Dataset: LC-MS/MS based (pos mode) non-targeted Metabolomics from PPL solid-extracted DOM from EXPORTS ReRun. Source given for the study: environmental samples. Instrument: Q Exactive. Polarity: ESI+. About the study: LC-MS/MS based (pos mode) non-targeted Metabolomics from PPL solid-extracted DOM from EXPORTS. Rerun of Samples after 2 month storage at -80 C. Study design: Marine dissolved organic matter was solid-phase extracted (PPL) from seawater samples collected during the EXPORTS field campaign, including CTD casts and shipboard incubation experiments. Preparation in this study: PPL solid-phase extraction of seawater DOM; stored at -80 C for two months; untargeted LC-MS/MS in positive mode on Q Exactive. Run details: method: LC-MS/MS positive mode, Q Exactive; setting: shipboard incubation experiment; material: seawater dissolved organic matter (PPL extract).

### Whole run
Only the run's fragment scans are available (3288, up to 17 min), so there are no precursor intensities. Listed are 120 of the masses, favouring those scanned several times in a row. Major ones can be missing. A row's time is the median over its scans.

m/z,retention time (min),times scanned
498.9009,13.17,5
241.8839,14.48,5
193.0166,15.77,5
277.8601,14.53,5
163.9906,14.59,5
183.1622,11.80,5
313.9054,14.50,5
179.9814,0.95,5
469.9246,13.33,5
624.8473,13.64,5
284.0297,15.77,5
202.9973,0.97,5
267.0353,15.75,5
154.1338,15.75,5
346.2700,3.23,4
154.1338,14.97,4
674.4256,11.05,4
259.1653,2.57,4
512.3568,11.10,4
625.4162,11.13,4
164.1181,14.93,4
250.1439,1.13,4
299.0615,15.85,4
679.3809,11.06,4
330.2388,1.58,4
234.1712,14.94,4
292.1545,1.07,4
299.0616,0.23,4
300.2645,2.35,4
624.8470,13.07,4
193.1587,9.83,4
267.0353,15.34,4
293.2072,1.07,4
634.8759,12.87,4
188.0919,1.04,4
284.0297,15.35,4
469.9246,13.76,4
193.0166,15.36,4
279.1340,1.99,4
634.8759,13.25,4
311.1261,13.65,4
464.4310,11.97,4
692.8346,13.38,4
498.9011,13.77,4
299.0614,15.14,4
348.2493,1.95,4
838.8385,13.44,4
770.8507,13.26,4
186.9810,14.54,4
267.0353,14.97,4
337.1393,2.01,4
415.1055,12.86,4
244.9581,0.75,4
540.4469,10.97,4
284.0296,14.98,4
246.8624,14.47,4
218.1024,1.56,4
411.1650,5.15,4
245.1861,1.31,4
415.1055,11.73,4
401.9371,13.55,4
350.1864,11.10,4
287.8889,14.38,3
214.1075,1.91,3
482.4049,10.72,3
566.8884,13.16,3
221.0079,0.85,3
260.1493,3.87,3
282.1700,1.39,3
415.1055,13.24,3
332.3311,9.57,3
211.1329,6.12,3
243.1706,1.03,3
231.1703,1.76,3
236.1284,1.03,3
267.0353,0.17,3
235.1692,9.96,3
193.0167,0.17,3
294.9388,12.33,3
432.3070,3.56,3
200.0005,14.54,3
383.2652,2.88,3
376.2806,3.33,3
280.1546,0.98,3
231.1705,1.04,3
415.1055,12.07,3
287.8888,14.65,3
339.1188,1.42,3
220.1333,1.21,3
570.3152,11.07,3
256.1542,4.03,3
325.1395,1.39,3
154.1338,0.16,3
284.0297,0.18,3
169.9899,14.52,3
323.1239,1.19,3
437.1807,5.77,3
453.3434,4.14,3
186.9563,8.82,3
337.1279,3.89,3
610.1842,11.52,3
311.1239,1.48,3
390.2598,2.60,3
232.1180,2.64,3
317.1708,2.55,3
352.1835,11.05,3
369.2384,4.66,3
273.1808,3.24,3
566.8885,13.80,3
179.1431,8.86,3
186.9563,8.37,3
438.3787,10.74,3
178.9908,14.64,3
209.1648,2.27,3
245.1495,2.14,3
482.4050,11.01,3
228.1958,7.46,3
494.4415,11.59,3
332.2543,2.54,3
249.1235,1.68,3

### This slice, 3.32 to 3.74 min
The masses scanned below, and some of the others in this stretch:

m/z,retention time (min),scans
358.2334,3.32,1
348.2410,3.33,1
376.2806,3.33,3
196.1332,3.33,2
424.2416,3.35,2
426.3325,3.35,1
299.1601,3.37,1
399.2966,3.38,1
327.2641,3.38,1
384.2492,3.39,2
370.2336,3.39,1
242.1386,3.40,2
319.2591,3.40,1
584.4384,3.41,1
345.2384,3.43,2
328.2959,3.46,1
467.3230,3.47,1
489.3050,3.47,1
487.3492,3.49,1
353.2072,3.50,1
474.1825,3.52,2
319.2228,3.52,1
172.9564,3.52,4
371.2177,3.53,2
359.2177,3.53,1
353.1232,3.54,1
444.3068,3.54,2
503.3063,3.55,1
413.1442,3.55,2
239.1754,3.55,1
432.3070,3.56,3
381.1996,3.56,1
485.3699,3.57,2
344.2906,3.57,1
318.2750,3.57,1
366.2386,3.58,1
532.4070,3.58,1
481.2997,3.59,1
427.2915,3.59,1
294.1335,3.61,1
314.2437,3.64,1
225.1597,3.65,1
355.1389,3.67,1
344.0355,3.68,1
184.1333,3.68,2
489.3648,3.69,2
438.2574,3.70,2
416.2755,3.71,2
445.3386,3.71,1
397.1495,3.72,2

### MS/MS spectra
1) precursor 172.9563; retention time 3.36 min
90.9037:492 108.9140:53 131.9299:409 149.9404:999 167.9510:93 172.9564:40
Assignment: Reads as inorganic or metal-containing ion. (p = 0.80)

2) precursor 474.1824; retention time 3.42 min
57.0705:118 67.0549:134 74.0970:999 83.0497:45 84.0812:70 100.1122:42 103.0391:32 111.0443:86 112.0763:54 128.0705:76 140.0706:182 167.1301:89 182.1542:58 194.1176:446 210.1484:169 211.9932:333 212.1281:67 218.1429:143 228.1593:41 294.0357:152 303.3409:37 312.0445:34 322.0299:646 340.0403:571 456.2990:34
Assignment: Fragments with one fitting formula: 167.1301 C8H15N4+, 140.0706 C7H10NO2+, 128.0705 C6H10NO2+, 112.0763 C6H10NO+, 111.0443 C6H7O2+, 84.0812 C5H10N+, 74.0970 C4H12N+, 57.0705 C4H9+.

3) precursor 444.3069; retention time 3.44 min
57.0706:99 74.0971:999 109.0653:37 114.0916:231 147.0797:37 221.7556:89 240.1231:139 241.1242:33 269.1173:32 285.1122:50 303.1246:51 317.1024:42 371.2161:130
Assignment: Likely formula C22H41N3O6 ([M+H]+, ion C22H42N3O6+). A better scan would help confirm this. (p = 0.90).
Peaks:
- 240.1231 C12H18NO4+
- 114.0916 C6H12NO+
- 74.0971 C4H12N+
- 57.0706 C4H9+

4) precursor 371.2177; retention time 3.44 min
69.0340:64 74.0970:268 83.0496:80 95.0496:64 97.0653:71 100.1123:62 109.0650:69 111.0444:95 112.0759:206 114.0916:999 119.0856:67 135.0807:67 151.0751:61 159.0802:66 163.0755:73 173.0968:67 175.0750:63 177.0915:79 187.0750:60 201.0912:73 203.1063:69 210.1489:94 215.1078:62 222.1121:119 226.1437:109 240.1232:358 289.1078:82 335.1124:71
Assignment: Ion formula probably C18H31N2O6+. (p = 0.56).
Peaks:
- 240.1232 C12H18NO4+ loss of C6H13NO2
- 226.1437 C12H20NO3+ loss of C6H11NO3
- 222.1121 C12H16NO3+ loss of C6H15NO3
- 210.1489 C12H20NO2+ loss of C6H11NO4
- 203.1063 C13H15O2+
- 201.0912 C13H13O2+
- 187.0750 C12H11O2+
- 177.0915 C11H13O2+ loss of C7H18N2O4
- 175.0750 C11H11O2+
- 173.0968 C12H13O+
- 163.0755 C10H11O2+
- 159.0802 C11H11O+
- 151.0751 C9H11O2+
- 135.0807 C9H11O+
- 119.0856 C9H11+
- 114.0916 C6H12NO+
- 112.0759 C6H10NO+
- 111.0444 C6H7O2+
- 109.0650 C7H9O+
- 100.1123 C6H14N+
- 97.0653 C6H9O+
- 95.0496 C6H7O+
- 83.0496 C5H7O+
- 74.0970 C4H12N+
- 69.0340 C4H5O+

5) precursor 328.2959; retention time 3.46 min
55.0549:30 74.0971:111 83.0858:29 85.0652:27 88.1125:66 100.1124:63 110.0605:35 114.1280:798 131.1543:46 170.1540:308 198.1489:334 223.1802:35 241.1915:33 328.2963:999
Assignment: Likely formula C18H37N3O2 ([M+H]+, ion C18H38N3O2+). (p = 0.79).
Ranked candidates for C18H37N3O2 [M+H]+:
- CCCCCNC(=O)CCCCC(=O)NCCCCCCNC (in silico) 0.11
- other 0.89
Peaks:
- 328.2963 precursor
- 241.1915 C13H25N2O2+ loss of C5H13N
- 198.1489 C11H20NO2+ loss of C7H18N2
- 170.1540 C10H20NO+ loss of C8H18N2O
- 131.1543 C7H19N2+ loss of C11H19NO2
- 114.1280 C7H16N+
- 110.0605 C6H8NO+
- 100.1124 C6H14N+
- 88.1125 C5H14N+
- 74.0971 C4H12N+

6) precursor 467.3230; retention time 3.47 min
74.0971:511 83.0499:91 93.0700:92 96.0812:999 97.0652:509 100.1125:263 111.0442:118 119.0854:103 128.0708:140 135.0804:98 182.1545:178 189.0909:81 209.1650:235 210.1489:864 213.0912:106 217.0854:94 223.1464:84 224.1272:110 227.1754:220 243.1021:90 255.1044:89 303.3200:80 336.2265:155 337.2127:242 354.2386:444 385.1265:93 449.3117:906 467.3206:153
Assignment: Likely formula C24H42N4O5 ([M+H]+, ion C24H43N4O5+). (p = 0.85). Class: Lactams.
Peaks:
- 467.3206 precursor
- 354.2386 C18H32N3O4+ loss of C6H11NO
- 337.2127 C18H29N2O4+ loss of C6H14N2O
- 243.1021 C15H15O3+
- 227.1754 C12H23N2O2+
- 224.1272 C10H16N4O2+•
- 213.0912 C14H13O2+
- 210.1489 C12H20NO2+
- 209.1650 C12H21N2O+
- 189.0909 C12H13O2+
- 182.1545 C11H20NO+
- 135.0804 C9H11O+
- 128.0708 C6H10NO2+
- 119.0854 C9H11+
- 111.0442 C6H7O2+
- 100.1125 C6H14N+
- 97.0652 C6H9O+
- 96.0812 C6H10N+
- 93.0700 C7H9+
- 83.0499 C5H7O+
- 74.0971 C4H12N+

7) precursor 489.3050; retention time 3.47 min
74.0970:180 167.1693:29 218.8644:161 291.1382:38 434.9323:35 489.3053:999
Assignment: Comes out with scan 6, and together they fit one molecule, C24H42N4O5, as [M+H]+ there and [M+Na]+ here. The ion is then C24H42N4NaO5+.

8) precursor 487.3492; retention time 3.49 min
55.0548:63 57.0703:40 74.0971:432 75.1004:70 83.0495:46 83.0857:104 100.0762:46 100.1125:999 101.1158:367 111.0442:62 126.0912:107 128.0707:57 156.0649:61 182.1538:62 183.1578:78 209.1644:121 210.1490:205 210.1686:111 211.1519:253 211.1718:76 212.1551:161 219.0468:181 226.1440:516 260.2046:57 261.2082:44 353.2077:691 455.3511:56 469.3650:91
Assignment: Ion formula probably C24H47N4O6+. Another ion of the same compound would help confirm this. (p = 0.69).
Peaks:
- 261.2082 C15H25N4+
- 226.1440 C12H20NO3+
- 210.1490 C12H20NO2+
- 209.1644 C12H21N2O+
- 182.1538 C11H20NO+
- 128.0707 C6H10NO2+
- 126.0912 C7H12NO+
- 111.0442 C6H7O2+
- 100.1125 C6H14N+
- 100.0762 C5H10NO+
- 83.0857 C6H11+
- 83.0495 C5H7O+
- 74.0971 C4H12N+
- 55.0548 C4H7+

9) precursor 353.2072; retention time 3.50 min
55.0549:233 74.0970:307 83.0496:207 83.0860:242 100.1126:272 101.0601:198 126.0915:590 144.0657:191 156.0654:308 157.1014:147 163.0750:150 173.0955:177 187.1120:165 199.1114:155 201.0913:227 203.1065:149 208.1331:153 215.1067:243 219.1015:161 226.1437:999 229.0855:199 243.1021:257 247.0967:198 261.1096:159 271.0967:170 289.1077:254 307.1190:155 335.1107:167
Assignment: Ion formula probably C18H29N2O5+. Another ion of the same compound would help confirm this. (p = 0.73).
Peaks:
- 243.1021 C15H15O3+
- 226.1437 C12H20NO3+ loss of C6H9NO2
- 219.1015 C13H15O3+ loss of C5H14N2O2
- 208.1331 C12H18NO2+ loss of C6H11NO3
- 203.1065 C13H15O2+ loss of C5H14N2O3
- 187.1120 C13H15O+ loss of C5H14N2O4
- 163.0750 C10H11O2+ loss of C8H18N2O3
- 157.1014 C12H13+ loss of C6H16N2O5
- 156.0654 C7H10NO3+ loss of C11H19NO2
- 144.0657 C6H10NO3+
- 126.0915 C7H12NO+
- 101.0601 C5H9O2+
- 100.1126 C6H14N+
- 83.0860 C6H11+
- 83.0496 C5H7O+
- 74.0970 C4H12N+
- 55.0549 C4H7+

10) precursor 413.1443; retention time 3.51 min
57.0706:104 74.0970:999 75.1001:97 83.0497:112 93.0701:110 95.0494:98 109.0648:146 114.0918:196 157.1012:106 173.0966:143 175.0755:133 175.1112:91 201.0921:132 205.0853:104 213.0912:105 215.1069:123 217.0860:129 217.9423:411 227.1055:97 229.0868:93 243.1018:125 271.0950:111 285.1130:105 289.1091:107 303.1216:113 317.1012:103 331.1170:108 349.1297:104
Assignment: Ion formula probably C19H25O10+.

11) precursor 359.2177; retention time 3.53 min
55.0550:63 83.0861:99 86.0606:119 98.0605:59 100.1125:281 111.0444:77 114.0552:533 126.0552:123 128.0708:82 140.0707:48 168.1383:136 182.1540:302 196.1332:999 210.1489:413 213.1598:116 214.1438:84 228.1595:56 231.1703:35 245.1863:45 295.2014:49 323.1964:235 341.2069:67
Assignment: Likely formula C17H30N2O6 ([M+H]+, ion C17H31N2O6+). (p = 0.99).
Ranked candidates for C17H30N2O6 [M+H]+:
- O=C(O)CCCCC(=O)NCCCCCCNC(=O)CCCC(=O)O (in silico) 0.13
- other 0.87
Peaks:
- 323.1964 C17H27N2O4+ loss of 2 H2O
- 295.2014 C16H27N2O3+ loss of CH2O2 + H2O
- 245.1863 C12H25N2O3+ loss of C5H6O3
- 228.1595 C12H22NO3+ loss of C5H9NO3
- 214.1438 C11H20NO3+ loss of C6H11NO3
- 213.1598 C11H21N2O2+ loss of C6H10O4
- 210.1489 C12H20NO2+ loss of C5H11NO4
- 196.1332 C11H18NO2+ loss of C6H13NO4
- 182.1540 C11H20NO+ loss of C6H11NO5
- 168.1383 C10H18NO+ loss of C7H13NO5
- 140.0707 C7H10NO2+
- 128.0708 C6H10NO2+
- 126.0552 C6H8NO2+
- 114.0552 C5H8NO2+
- 111.0444 C6H7O2+
- 100.1125 C6H14N+
- 98.0605 C5H8NO+
- 86.0606 C4H8NO+
- 83.0861 C6H11+
- 55.0550 C4H7+

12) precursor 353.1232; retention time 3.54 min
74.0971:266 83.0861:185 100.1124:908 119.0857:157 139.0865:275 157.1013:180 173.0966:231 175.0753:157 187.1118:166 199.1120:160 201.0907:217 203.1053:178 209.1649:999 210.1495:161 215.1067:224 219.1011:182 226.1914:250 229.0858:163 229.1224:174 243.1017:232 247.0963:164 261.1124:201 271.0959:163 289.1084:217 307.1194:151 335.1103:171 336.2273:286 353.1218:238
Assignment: Likely formula C17H20O8 ([M+H]+, ion C17H21O8+). (p = 0.81).
Peaks:
- 353.1218 precursor
- 307.1194 C16H19O6+ loss of CH2O2
- 289.1084 C16H17O5+ loss of CH2O2 + H2O
- 261.1124 C15H17O4+ loss of C2H4O4
- 247.0963 C14H15O4+ loss of C3H6O4
- 243.1017 C15H15O3+ loss of C2H6O5
- 229.1224 C15H17O2+ loss of C2H4O6
- 229.0858 C14H13O3+ loss of C3H8O5
- 215.1067 C14H15O2+ loss of C3H6O6
- 201.0907 C13H13O2+ loss of C4H8O6
- 199.1120 C14H15O+ loss of C3H6O7
- 187.1118 C13H15O+ loss of C4H6O7
- 175.0753 C11H11O2+ loss of C6H10O6
- 173.0966 C12H13O+ loss of C5H8O7
- 157.1013 C12H13+ loss of C5H8O8
- 119.0857 C9H11+
- 83.0861 C6H11+

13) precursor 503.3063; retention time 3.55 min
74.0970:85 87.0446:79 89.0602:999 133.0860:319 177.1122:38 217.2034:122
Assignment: Level 3: C22H46O12 | [M+H]+ | undecaethylene glycol or isomer | OCCOCCOCCOCCOCCOCCOCCOCCOCCOCCOCCO. Class: Organooxygen compounds.
Peaks:
- 177.1122 C8H17O4+
- 133.0860 C6H13O3+
- 89.0602 C4H9O2+
- 87.0446 C4H7O2+

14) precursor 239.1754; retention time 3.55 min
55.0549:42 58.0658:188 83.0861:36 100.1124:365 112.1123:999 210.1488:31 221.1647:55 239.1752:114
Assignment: The ion is C13H23N2O2+. (p = 0.99).
Peaks:
- 239.1752 precursor
- 221.1647 C13H21N2O+ loss of H2O
- 112.1123 C7H14N+ loss of C6H9NO2
- 100.1124 C6H14N+ loss of C7H9NO2
- 58.0658 C3H8N+ loss of C10H15NO2
- 55.0549 C4H7+ loss of C9H16N2O2

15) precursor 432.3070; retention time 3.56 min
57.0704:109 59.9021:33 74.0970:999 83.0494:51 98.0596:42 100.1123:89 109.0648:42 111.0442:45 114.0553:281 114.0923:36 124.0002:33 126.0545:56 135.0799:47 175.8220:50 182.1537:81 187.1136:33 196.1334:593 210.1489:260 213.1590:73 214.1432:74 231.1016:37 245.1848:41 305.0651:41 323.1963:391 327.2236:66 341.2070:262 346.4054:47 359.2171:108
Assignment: Ion formula probably C21H42N3O6+. (p = 0.58).
Peaks:
- 210.1489 C12H20NO2+
- 196.1334 C11H18NO2+
- 182.1537 C11H20NO+
- 135.0799 C9H11O+
- 126.0545 C6H8NO2+
- 114.0553 C5H8NO2+
- 111.0442 C6H7O2+
- 109.0648 C7H9O+
- 100.1123 C6H14N+
- 98.0596 C5H8NO+
- 83.0494 C5H7O+
- 74.0970 C4H12N+
- 57.0704 C4H9+

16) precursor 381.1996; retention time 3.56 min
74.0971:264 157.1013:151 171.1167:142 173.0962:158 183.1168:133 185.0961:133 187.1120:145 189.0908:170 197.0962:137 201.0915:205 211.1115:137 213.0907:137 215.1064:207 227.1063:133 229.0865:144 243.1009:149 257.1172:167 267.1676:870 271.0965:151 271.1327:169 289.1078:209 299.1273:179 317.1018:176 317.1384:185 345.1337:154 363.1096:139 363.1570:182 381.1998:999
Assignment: Elutes with scan 11, and the two masses fit one molecule, C17H30N2O6, as [M+H]+ there and [M+Na]+ here. The ion is then C17H30N2NaO6+.
Peaks:
- 381.1998 precursor
- 267.1676 C12H24N2NaO3+ loss of C5H6O3
- 257.1172 C16H17O3+
- 229.0865 C14H13O3+
- 227.1063 C15H15O2+
- 215.1064 C14H15O2+
- 213.0907 C14H13O2+
- 211.1115 C15H15O+
- 201.0915 C13H13O2+
- 197.0962 C14H13O+
- 189.0908 C12H13O2+
- 187.1120 C13H15O+
- 185.0961 C13H13O+
- 183.1168 C14H15+
- 173.0962 C12H13O+
- 171.1167 C13H15+
- 157.1013 C12H13+
- 74.0971 C4H12N+

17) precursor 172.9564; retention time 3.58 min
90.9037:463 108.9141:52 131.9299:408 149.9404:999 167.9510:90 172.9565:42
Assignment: Reads as inorganic or metal-containing ion. (p = 0.80)

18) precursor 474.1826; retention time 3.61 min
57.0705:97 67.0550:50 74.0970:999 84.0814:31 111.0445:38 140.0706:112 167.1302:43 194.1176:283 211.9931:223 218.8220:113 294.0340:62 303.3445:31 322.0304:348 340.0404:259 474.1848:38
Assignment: Fragments with one fitting formula: 140.0706 C7H10NO2+, 74.0970 C4H12N+, 57.0705 C4H9+.

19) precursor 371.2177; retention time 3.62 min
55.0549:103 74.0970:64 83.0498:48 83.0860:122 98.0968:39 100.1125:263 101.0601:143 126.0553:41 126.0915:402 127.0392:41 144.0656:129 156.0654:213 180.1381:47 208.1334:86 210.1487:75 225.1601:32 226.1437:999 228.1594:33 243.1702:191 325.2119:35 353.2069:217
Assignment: Likely formula C18H30N2O6 ([M+H]+, ion C18H31N2O6+). (p = 0.86).
Peaks:
- 243.1702 C12H23N2O3+ loss of C6H8O3
- 226.1437 C12H20NO3+ loss of C6H11NO3
- 210.1487 C12H20NO2+ loss of C6H11NO4
- 208.1334 C12H18NO2+ loss of C6H13NO4
- 180.1381 C11H18NO+ loss of C7H13NO5
- 156.0654 C7H10NO3+
- 144.0656 C6H10NO3+
- 127.0392 C6H7O3+
- 126.0915 C7H12NO+
- 126.0553 C6H8NO2+
- 101.0601 C5H9O2+
- 100.1125 C6H14N+
- 83.0860 C6H11+
- 83.0498 C5H7O+
- 74.0970 C4H12N+
- 55.0549 C4H7+

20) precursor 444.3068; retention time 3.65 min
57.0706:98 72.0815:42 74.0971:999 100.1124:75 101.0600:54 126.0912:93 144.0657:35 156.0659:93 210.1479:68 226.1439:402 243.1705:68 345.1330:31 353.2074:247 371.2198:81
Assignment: Likely formula C22H41N3O6 ([M+H]+, ion C22H42N3O6+). A better scan would help confirm this. (p = 0.89).
Peaks:
- 371.2198 C18H31N2O6+ loss of C4H11N
- 243.1705 C12H23N2O3+
- 226.1439 C12H20NO3+
- 156.0659 C7H10NO3+
- 126.0912 C7H12NO+
- 101.0600 C5H9O2+
- 100.1124 C6H14N+
- 74.0971 C4H12N+
- 72.0815 C4H10N+
- 57.0706 C4H9+

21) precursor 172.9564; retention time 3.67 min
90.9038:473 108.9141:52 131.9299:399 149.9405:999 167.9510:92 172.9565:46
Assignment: Reads as inorganic or metal-containing ion. (p = 0.80)

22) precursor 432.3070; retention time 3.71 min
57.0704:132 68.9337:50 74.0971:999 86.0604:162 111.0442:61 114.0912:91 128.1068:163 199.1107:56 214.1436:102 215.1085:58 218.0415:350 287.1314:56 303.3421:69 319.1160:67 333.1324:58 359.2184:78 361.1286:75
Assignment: Fragments with one fitting formula: 128.1068 C7H14NO+, 114.0912 C6H12NO+, 111.0442 C6H7O2+, 86.0604 C4H8NO+, 74.0971 C4H12N+, 57.0704 C4H9+.

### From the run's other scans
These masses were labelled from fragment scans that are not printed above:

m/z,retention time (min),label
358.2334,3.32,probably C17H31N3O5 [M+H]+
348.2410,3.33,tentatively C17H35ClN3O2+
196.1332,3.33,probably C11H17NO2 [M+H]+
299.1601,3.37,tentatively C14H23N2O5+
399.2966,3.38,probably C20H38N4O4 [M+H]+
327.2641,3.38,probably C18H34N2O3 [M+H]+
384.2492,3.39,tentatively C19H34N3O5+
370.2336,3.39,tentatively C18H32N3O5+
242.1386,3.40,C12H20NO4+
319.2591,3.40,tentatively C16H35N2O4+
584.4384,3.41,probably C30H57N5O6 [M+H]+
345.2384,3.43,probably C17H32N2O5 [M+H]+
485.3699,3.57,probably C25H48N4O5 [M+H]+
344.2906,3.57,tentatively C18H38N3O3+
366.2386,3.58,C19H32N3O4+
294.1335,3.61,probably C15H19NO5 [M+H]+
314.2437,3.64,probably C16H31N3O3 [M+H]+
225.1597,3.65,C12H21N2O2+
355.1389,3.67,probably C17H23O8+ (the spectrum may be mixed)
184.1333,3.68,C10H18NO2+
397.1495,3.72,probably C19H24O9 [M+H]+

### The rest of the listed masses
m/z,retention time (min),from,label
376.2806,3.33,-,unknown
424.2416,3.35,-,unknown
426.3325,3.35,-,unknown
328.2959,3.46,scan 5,probably C18H37N3O2 [M+H]+
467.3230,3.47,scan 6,probably C24H42N4O5 [M+H]+
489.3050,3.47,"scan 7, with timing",probably [M+Na]+ of the molecule that gives 467.3230 (C24H42N4O5)
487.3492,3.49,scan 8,tentatively C24H47N4O6+
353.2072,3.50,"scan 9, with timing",probably [M+H-H2O]+ of the molecule that gives 371.2177 (C18H30N2O6)
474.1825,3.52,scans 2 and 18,unknown
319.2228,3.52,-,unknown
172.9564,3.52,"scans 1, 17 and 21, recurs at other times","probably an inorganic or metal-containing ion (perhaps background, or a peak's tail)"
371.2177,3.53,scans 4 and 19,probably C18H30N2O6 [M+H]+
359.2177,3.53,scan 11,probably C17H30N2O6 [M+H]+
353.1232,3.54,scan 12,probably C17H20O8 [M+H]+
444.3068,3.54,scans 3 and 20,probably C22H41N3O6 [M+H]+
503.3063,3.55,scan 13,"tentatively undecaethylene glycol or an isomer, C22H46O12 [M+H]+, usually a lab contaminant"
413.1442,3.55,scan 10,tentatively C19H25O10+
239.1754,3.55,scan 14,C13H23N2O2+
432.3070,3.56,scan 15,tentatively C21H42N3O6+
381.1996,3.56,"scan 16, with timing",probably [M+Na]+ of the molecule that gives 359.2177 (C17H30N2O6)
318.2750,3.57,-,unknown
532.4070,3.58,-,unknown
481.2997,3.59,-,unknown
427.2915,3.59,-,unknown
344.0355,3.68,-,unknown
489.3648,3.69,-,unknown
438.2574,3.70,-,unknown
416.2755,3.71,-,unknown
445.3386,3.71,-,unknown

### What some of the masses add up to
- At 3.47 min, 2 masses probably come from one molecule, C24H42N4O5: 467.3230 [M+H]+ and 489.3050 [M+Na]+.
- At 3.53 min, 2 masses probably come from one molecule, C18H30N2O6: 371.2177 [M+H]+ and 353.2072 [M+H-H2O]+.
- At 3.53 min, 2 masses probably come from one molecule, C17H30N2O6: 359.2177 [M+H]+ and 381.1996 [M+Na]+.